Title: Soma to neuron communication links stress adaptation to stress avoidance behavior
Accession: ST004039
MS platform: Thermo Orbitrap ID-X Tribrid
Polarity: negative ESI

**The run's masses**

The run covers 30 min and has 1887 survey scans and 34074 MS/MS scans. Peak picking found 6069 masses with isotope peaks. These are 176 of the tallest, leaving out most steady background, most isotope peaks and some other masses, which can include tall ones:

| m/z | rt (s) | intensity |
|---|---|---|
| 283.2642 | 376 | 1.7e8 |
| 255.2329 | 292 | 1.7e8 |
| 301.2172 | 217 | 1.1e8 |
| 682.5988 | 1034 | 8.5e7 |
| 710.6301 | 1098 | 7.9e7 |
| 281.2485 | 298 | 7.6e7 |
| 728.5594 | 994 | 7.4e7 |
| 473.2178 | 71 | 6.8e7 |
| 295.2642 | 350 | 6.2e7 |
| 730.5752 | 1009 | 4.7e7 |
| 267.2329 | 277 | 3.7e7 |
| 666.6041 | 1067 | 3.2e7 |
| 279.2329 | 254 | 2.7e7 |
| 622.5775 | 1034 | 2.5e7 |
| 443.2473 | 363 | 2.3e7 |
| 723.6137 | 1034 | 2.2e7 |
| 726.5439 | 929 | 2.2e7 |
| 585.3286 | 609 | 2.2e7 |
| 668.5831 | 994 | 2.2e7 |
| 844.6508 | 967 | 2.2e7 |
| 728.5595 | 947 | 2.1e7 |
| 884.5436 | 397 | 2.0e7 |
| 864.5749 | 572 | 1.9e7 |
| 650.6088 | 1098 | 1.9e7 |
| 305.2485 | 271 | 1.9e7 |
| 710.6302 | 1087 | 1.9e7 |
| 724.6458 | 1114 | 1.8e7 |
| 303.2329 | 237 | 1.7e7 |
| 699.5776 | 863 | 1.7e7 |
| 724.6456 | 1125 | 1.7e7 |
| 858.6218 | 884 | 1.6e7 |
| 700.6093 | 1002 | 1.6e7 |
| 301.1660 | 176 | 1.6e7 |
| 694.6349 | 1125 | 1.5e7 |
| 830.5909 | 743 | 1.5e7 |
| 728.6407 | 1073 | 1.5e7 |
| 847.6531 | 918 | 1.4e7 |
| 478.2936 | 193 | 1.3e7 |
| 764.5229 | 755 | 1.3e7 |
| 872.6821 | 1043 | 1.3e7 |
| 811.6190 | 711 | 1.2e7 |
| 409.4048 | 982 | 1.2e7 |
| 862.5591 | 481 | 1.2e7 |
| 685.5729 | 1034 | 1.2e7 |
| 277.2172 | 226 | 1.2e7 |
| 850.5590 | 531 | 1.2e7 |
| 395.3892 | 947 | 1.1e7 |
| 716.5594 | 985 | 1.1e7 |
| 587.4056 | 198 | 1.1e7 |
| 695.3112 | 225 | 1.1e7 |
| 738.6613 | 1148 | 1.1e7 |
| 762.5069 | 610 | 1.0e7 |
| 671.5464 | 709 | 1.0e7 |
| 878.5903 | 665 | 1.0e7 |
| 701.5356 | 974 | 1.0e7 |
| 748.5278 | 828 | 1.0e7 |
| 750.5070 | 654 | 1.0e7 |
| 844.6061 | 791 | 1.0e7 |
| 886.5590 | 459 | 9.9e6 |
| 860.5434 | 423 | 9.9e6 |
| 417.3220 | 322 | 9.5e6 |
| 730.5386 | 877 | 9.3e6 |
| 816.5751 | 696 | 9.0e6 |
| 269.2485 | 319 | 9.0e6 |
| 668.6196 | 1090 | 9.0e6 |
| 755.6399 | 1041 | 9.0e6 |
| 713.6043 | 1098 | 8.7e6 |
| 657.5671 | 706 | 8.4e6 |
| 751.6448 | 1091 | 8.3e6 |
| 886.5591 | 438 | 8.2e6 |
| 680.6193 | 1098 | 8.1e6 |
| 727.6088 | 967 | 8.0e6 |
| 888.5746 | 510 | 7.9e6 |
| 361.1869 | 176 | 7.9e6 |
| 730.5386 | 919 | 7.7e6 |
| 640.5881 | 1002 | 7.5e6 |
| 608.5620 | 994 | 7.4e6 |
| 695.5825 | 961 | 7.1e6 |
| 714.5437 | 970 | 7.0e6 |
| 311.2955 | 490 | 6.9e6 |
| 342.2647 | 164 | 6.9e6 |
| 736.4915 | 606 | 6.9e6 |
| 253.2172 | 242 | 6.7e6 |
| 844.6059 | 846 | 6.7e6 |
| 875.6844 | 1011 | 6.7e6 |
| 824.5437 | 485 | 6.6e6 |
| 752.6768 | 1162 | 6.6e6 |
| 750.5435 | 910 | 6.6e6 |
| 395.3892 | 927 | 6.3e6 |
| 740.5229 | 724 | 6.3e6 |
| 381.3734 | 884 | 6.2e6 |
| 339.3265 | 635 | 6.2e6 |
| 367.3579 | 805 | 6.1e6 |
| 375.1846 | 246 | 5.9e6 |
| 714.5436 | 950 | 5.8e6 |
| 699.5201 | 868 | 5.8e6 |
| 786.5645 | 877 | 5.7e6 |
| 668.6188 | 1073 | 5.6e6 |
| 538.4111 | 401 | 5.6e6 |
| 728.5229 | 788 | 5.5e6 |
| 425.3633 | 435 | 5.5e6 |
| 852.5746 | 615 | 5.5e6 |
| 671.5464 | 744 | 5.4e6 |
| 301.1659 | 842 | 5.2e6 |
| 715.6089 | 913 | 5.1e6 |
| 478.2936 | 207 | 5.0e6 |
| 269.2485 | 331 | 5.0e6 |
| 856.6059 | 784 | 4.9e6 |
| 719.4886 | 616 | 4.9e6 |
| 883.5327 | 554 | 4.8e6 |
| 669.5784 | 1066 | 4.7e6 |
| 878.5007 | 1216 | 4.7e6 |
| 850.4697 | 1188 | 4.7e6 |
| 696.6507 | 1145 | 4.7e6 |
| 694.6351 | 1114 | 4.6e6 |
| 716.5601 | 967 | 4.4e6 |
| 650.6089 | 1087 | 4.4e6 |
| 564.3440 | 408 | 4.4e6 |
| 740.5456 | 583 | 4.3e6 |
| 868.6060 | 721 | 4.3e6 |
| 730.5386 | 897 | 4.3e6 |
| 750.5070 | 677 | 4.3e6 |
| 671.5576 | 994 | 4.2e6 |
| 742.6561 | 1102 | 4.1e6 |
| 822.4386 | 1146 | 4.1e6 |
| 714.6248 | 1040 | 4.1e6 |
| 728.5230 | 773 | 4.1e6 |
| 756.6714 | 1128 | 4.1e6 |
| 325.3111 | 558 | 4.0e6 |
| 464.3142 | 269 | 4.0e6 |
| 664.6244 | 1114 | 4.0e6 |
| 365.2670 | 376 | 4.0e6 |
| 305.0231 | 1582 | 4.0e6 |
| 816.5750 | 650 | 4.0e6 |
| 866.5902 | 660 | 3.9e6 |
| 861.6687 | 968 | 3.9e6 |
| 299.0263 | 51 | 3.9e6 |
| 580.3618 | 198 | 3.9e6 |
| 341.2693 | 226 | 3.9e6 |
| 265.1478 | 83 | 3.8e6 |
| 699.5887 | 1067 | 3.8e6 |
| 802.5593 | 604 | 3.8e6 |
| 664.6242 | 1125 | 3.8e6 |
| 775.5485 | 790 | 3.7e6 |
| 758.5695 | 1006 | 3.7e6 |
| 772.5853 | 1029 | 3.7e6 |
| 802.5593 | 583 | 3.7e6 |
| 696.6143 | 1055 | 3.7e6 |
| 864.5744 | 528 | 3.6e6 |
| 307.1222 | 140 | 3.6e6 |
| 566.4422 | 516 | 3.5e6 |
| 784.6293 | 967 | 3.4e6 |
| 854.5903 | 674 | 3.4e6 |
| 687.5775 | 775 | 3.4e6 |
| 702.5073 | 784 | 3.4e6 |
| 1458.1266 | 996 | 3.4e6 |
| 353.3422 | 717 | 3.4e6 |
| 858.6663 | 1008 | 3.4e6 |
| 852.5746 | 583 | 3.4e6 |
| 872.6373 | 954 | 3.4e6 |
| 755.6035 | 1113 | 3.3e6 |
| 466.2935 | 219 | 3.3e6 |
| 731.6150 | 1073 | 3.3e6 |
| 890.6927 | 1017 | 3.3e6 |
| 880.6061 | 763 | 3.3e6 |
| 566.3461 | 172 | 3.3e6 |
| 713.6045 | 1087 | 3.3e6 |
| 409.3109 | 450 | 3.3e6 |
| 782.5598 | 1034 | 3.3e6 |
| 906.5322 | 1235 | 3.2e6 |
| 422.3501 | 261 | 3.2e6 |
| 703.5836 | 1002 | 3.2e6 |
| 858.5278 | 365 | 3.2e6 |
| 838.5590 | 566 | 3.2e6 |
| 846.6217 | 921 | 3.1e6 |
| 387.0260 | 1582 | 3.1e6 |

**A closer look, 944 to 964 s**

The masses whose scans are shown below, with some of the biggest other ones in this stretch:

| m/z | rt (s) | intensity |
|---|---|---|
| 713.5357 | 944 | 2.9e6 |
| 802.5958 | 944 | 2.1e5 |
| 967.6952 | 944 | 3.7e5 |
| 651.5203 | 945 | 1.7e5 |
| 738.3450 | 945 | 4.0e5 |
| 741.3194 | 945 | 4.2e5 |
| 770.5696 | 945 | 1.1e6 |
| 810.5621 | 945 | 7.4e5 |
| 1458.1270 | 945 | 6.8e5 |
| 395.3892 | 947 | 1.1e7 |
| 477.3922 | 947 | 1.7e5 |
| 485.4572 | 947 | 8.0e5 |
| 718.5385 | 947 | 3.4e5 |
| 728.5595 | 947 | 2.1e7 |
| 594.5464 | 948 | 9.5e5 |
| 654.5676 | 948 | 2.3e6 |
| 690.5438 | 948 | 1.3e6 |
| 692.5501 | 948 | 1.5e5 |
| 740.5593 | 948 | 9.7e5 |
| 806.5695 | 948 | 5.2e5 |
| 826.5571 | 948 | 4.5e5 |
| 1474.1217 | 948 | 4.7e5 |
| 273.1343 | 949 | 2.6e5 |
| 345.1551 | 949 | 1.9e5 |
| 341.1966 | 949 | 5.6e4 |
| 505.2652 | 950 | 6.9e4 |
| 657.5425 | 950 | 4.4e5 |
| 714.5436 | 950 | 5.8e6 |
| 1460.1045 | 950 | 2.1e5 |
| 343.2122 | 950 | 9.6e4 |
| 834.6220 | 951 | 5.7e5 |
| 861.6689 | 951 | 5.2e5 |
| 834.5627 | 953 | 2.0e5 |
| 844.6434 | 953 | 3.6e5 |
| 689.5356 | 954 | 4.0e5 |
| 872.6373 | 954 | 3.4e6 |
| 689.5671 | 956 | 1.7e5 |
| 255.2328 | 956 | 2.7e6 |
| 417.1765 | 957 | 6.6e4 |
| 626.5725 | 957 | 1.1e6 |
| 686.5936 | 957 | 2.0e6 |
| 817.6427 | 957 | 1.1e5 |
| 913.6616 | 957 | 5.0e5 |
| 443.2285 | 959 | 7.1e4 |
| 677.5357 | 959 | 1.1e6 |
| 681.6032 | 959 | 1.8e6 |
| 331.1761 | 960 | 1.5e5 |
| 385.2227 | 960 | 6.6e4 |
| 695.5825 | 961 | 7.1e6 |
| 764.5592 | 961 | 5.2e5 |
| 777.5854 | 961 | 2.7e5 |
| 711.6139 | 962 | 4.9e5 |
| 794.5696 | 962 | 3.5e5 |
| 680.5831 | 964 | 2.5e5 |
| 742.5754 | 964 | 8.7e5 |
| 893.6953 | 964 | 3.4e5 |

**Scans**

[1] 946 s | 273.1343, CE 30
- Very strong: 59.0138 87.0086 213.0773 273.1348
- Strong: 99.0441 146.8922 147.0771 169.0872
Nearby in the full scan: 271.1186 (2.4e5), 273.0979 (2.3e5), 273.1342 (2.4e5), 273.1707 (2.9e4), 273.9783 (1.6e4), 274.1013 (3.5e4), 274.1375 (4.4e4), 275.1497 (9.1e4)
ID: The ion is C13H21O6-.
Annotated peaks: 59.0138: C2H3O2-; 87.0086: C3H3O3-; 169.0872: C9H13O3-; 213.0773: C10H13O5- (C3H8O lost); 273.1348: C13H21O6- precursor

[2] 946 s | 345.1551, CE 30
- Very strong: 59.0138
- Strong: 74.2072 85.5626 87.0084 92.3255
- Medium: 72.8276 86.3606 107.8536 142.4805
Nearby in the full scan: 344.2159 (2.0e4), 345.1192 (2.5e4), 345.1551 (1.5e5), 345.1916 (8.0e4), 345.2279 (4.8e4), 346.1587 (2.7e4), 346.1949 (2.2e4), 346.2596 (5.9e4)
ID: The ion is C16H25O8-. Some main peaks are unassigned, so the spectrum may be mixed. The spectrum may be mixed.

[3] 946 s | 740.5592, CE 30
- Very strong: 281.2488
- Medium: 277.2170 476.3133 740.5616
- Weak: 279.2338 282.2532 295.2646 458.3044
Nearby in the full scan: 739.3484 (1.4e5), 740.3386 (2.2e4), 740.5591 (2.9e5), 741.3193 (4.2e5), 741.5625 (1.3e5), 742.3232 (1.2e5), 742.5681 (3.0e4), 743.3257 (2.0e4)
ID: Ion formula probably C42H79NO7P-.
Annotated peaks: 277.2170: C18H29O2-; 281.2488: C18H33O2-; 458.3044: C24H45NO5P-; 476.3133: C24H47NO6P-; 740.5616: C42H79NO7P- precursor

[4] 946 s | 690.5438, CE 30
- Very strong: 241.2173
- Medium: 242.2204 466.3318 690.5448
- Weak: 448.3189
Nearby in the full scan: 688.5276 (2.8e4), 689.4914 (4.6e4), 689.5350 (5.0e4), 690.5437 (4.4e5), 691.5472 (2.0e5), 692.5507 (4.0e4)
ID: Probably PE O-33:0, C38H78NO7P, as [M-H]-.
Annotated peaks: 241.2173: C15H29O2-; 690.5448: C38H77NO7P- precursor

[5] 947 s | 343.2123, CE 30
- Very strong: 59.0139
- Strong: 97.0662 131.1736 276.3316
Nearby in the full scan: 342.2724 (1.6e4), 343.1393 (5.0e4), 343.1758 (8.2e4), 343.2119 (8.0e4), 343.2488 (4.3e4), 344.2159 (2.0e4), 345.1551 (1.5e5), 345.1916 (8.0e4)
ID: The ion is C18H31O6-.
Annotated peaks: 59.0139: C2H3O2-; 97.0662: C6H9O-

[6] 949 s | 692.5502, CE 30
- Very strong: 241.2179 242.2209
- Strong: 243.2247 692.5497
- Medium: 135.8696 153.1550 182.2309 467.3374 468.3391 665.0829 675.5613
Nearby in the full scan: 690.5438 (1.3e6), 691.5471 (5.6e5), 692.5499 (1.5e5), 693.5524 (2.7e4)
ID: Ion formula probably C38H77NO7P-. The selected precursor is its M+2 isotope peak.

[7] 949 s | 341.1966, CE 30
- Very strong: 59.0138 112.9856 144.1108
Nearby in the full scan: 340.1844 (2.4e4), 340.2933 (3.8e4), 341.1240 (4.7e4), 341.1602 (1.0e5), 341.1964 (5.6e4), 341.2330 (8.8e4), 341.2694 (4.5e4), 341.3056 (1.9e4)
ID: Ion formula probably C18H29O6-. The spectrum may be mixed.

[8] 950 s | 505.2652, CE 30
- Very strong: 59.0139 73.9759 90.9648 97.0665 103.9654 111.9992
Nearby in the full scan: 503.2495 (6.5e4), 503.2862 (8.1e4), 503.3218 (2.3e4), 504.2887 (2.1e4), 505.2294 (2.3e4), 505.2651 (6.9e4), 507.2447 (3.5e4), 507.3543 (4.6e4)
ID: Ion formula probably C24H41O11-. This ion alone may not settle the call. Some main peaks are unassigned, so the spectrum may be mixed.

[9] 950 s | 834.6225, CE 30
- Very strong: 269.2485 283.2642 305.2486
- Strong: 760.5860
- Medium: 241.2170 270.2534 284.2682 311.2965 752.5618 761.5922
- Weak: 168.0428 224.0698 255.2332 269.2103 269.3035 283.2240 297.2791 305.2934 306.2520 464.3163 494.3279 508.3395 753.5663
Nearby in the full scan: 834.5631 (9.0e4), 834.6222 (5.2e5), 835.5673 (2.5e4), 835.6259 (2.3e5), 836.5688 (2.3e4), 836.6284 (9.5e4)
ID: Level 3: PC 17:0_18:0 | C43H86NO8P | [M+CH3COO]-. The spectrum gives chain length, not branching or attachment site.
Annotated peaks: 241.2170: C15H29O2-; 269.2485: C17H33O2-; 283.2642: C18H35O2-; 297.2791: C19H37O2-; 305.2486: C20H33O2-; 311.2965: C20H39O2-; 752.5618: C43H79NO7P-; 760.5860: C42H83NO8P- (C3H6O2 lost)

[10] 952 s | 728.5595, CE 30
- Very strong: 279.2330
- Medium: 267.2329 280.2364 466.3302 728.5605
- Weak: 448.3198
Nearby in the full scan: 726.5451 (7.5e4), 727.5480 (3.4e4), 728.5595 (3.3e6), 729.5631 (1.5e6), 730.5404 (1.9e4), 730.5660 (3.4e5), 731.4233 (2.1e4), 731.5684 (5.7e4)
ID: The ion is C41H79NO7P-. Likely class: Glycerophospholipids.
Annotated peaks: 267.2329: C17H31O2-; 279.2330: C18H31O2-; 448.3198: C23H47NO5P-; 466.3302: C23H49NO6P-; 728.5605: C41H79NO7P- precursor

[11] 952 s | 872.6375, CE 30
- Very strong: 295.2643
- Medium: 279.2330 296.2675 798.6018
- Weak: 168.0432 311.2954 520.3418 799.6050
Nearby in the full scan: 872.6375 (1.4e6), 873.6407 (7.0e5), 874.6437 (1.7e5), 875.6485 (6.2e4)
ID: phosphatidylcholine; PC 19:1_19:1; C46H88NO8P; [M+CH3COO]-. Double-bond positions are not determined.
Annotated peaks: 279.2330: C18H31O2-; 295.2643: C19H35O2-; 798.6018: C45H85NO8P- (C3H6O2 lost)

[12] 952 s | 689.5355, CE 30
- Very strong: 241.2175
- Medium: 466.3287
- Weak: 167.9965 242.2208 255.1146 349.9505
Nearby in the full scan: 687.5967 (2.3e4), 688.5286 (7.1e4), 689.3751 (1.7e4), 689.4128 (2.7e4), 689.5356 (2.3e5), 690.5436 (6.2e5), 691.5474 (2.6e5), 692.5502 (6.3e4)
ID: Unassigned.

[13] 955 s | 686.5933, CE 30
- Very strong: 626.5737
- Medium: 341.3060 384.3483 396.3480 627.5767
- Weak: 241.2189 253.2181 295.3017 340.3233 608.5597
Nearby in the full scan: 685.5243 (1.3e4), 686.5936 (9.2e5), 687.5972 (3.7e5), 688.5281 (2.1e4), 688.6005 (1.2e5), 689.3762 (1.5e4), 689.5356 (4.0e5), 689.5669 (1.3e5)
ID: The ion is C40H80NO7-.
Annotated peaks: 341.3060: C21H41O3-; 384.3483: C23H46NO3-; 396.3480: C24H46NO3-; 626.5737: C38H76NO5- (C2H4O2 lost)

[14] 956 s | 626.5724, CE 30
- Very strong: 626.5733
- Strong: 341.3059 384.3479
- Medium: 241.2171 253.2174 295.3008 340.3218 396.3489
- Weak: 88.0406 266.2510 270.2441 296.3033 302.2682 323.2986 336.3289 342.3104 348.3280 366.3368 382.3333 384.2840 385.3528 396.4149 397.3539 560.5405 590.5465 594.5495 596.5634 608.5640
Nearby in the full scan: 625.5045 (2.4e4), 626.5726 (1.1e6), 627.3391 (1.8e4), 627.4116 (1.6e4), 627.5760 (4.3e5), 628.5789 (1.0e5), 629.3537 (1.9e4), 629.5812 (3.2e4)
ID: Appears at about the same time as scan 13, and the two masses fit one molecule, C38H77NO5, as [M+CH3COO]- there and [M-H]- here. That would make the ion C38H76NO5-.
Annotated peaks: 88.0406: C3H6NO2-; 241.2171: C15H29O2-; 253.2174: C16H29O2-; 270.2441: C16H32NO2-; 295.3008: C20H39O-; 340.3218: C21H42NO2-; 341.3059: C21H41O3-; 366.3368: C23H44NO2-; 382.3333: C23H44NO3-; 384.3479: C23H46NO3-; 396.3489: C24H46NO3-; 608.5640: C38H74NO4- (H2O lost); 626.5733: C38H76NO5- precursor

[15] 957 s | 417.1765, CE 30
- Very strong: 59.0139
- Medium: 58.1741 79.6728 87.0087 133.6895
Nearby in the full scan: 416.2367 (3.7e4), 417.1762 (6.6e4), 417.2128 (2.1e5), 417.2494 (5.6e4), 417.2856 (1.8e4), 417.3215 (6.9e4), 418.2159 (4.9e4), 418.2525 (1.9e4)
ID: The ion is C19H29O10-. The spectrum may be mixed.
Annotated peaks: 59.0139: C2H3O2-; 87.0087: C3H3O3-

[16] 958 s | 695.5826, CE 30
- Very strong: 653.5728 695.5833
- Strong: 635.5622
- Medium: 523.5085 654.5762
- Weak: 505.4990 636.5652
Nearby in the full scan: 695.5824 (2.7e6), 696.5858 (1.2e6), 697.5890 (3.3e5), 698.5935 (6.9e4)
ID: The ion is C42H79O7-.
Annotated peaks: 523.5085: C34H67O3-; 635.5622: C40H75O5- (C2H4O2 lost); 653.5728: C40H77O6- (C2H2O lost); 695.5833: C42H79O7- precursor

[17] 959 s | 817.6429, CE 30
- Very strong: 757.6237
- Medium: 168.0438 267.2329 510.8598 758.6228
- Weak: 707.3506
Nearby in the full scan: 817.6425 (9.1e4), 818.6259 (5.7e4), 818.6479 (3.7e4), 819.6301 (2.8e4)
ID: [M+HCOO]- of SM 39:1;O2, C44H89N2O6P (rule-based lipid annotation). Sum composition; the individual chains are not resolved.
Annotated peaks: 168.0438: C4H11NO4P-; 267.2329: C17H31O2-; 757.6237: C43H86N2O6P- (C2H4O2 lost)

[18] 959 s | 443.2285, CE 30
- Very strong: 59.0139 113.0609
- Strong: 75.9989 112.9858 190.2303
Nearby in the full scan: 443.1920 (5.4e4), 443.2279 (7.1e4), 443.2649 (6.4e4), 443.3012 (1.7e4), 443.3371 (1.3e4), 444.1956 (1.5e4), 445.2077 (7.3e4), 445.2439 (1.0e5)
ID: Ion formula probably C22H35O9-. This ion alone may not settle the call. The spectrum may be mixed.
Annotated peaks: 59.0139: C2H3O2-; 113.0609: C6H9O2-

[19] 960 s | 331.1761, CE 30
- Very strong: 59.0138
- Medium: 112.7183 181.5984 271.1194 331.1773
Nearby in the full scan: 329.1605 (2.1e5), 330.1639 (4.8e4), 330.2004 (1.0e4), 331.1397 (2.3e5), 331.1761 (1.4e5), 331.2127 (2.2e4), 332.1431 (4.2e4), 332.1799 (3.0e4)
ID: The ion is C16H27O7-. This scan alone may not settle the call. The spectrum may be mixed.
Annotated peaks: 59.0138: C2H3O2-; 271.1194: C13H19O6- (C3H8O lost); 331.1773: C16H27O7- precursor

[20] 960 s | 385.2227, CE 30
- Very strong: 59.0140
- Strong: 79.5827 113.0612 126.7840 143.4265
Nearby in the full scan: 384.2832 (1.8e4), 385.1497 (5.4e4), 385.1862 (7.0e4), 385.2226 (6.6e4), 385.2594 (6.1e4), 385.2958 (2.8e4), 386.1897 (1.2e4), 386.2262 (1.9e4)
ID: Ion formula probably C20H33O7-. The spectrum may be mixed.
Annotated peaks: 59.0140: C2H3O2-; 113.0612: C6H9O2-

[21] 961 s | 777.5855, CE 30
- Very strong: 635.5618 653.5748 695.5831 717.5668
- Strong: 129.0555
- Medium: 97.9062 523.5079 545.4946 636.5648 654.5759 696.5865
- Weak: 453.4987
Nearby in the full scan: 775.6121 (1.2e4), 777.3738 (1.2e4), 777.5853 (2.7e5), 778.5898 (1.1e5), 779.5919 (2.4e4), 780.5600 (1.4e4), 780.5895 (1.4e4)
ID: Neutral losses: C2H4O2 to 717.5668.

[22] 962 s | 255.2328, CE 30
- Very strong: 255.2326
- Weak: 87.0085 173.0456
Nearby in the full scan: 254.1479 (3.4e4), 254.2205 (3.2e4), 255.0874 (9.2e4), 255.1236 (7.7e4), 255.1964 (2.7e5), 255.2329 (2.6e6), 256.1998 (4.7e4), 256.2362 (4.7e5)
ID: Ion formula probably C16H31O2-. This scan alone may not settle the call.

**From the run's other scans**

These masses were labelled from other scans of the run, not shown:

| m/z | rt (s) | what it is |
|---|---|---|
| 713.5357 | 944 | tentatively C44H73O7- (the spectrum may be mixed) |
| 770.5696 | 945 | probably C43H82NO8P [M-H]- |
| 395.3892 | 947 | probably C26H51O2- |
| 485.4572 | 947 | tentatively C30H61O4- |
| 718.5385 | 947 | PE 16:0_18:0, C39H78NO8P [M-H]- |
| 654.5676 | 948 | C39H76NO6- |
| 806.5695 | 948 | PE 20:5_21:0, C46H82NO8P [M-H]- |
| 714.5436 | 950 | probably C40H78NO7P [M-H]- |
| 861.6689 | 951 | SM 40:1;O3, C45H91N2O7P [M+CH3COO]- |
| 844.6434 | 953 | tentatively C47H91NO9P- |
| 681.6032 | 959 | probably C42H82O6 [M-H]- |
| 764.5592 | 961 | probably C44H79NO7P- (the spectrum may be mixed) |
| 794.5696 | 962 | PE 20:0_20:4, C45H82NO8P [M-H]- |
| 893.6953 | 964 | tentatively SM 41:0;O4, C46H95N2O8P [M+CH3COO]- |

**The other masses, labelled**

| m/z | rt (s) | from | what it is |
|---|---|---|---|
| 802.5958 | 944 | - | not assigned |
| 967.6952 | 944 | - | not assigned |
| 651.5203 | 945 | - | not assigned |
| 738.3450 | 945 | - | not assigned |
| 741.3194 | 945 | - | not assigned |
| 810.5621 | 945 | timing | probably [M-H+CH3COONa]- of the molecule that gives 728.5595 (C41H80NO7P) |
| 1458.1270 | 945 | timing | probably [2M-H]- of the molecule that gives 728.5595 (C41H80NO7P) |
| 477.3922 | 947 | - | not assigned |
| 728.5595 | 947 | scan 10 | C41H79NO7P-, which with 810.5621 and 1458.1270 fits [M-H]- of C41H80NO7P |
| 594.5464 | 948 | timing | probably [M-H]- of the molecule that gives 654.5676 (C37H73NO4) |
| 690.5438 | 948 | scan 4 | likely PE O-33:0, C38H78NO7P [M-H]- |
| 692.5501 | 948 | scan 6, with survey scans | probably an isotope peak of 690.5438 |
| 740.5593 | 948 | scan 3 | tentatively C42H79NO7P- |
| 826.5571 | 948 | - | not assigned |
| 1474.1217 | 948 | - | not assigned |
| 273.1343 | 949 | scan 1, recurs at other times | C13H21O6- (perhaps background, or a peak's tail) |
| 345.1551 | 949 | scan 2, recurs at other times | probably C16H25O8- (the spectrum may be mixed) (perhaps background, or a peak's tail) |
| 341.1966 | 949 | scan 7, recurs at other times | tentatively C18H29O6- (the spectrum may be mixed) (perhaps background, or a peak's tail) |
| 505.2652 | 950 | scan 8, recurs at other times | tentatively C24H41O11- (the spectrum may be mixed) (perhaps background, or a peak's tail) |
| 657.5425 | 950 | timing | probably [M+NO3]- of the molecule that gives 654.5676 (C37H73NO4) |
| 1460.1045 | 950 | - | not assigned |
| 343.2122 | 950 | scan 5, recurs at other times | C18H31O6- (perhaps background, or a peak's tail) |
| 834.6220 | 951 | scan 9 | PC 17:0_18:0, C43H86NO8P [M+CH3COO]- |
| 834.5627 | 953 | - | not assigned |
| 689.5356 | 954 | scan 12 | not assigned |
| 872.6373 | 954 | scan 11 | PC 19:1_19:1, C46H88NO8P [M+CH3COO]- |
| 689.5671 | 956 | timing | probably [M+NO3]- of the molecule that gives 686.5936 (C38H77NO5) |
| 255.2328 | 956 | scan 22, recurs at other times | tentatively C16H31O2- (perhaps background, or a peak's tail) |
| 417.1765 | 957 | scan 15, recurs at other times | C19H29O10- (the spectrum may be mixed) (perhaps background, or a peak's tail) |
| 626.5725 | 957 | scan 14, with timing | probably [M-H]- of the molecule that gives 686.5936 (C38H77NO5) |
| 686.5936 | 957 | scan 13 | C40H80NO7-, which with 626.5725 and 689.5671 fits [M+CH3COO]- of C38H77NO5 |
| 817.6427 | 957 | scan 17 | SM 39:1;O2, C44H89N2O6P [M+HCOO]- |
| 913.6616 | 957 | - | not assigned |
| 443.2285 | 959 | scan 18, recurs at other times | tentatively C22H35O9- (the spectrum may be mixed) (perhaps background, or a peak's tail) |
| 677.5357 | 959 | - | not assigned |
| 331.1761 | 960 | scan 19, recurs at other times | probably C16H27O7- (the spectrum may be mixed) (perhaps background, or a peak's tail) |
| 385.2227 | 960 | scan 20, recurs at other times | tentatively C20H33O7- (the spectrum may be mixed) (perhaps background, or a peak's tail) |
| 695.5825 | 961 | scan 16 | C42H79O7- |
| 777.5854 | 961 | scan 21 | not assigned |
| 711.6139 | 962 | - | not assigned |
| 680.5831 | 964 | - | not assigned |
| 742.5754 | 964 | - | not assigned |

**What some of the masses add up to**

- At 947 s, 3 masses probably come from one molecule, C41H80NO7P: 728.5595 [M-H]-, 810.5621 [M-H+CH3COONa]- and 1458.1270 [2M-H]-.
- At 948 s, 3 masses probably come from one molecule, C37H73NO4: 654.5676 [M+CH3COO]-, 594.5464 [M-H]- and 657.5425 [M+NO3]-.
- At 957 s, 3 masses probably come from one molecule, C38H77NO5: 686.5936 [M+CH3COO]-, 626.5725 [M-H]- and 689.5671 [M+NO3]-.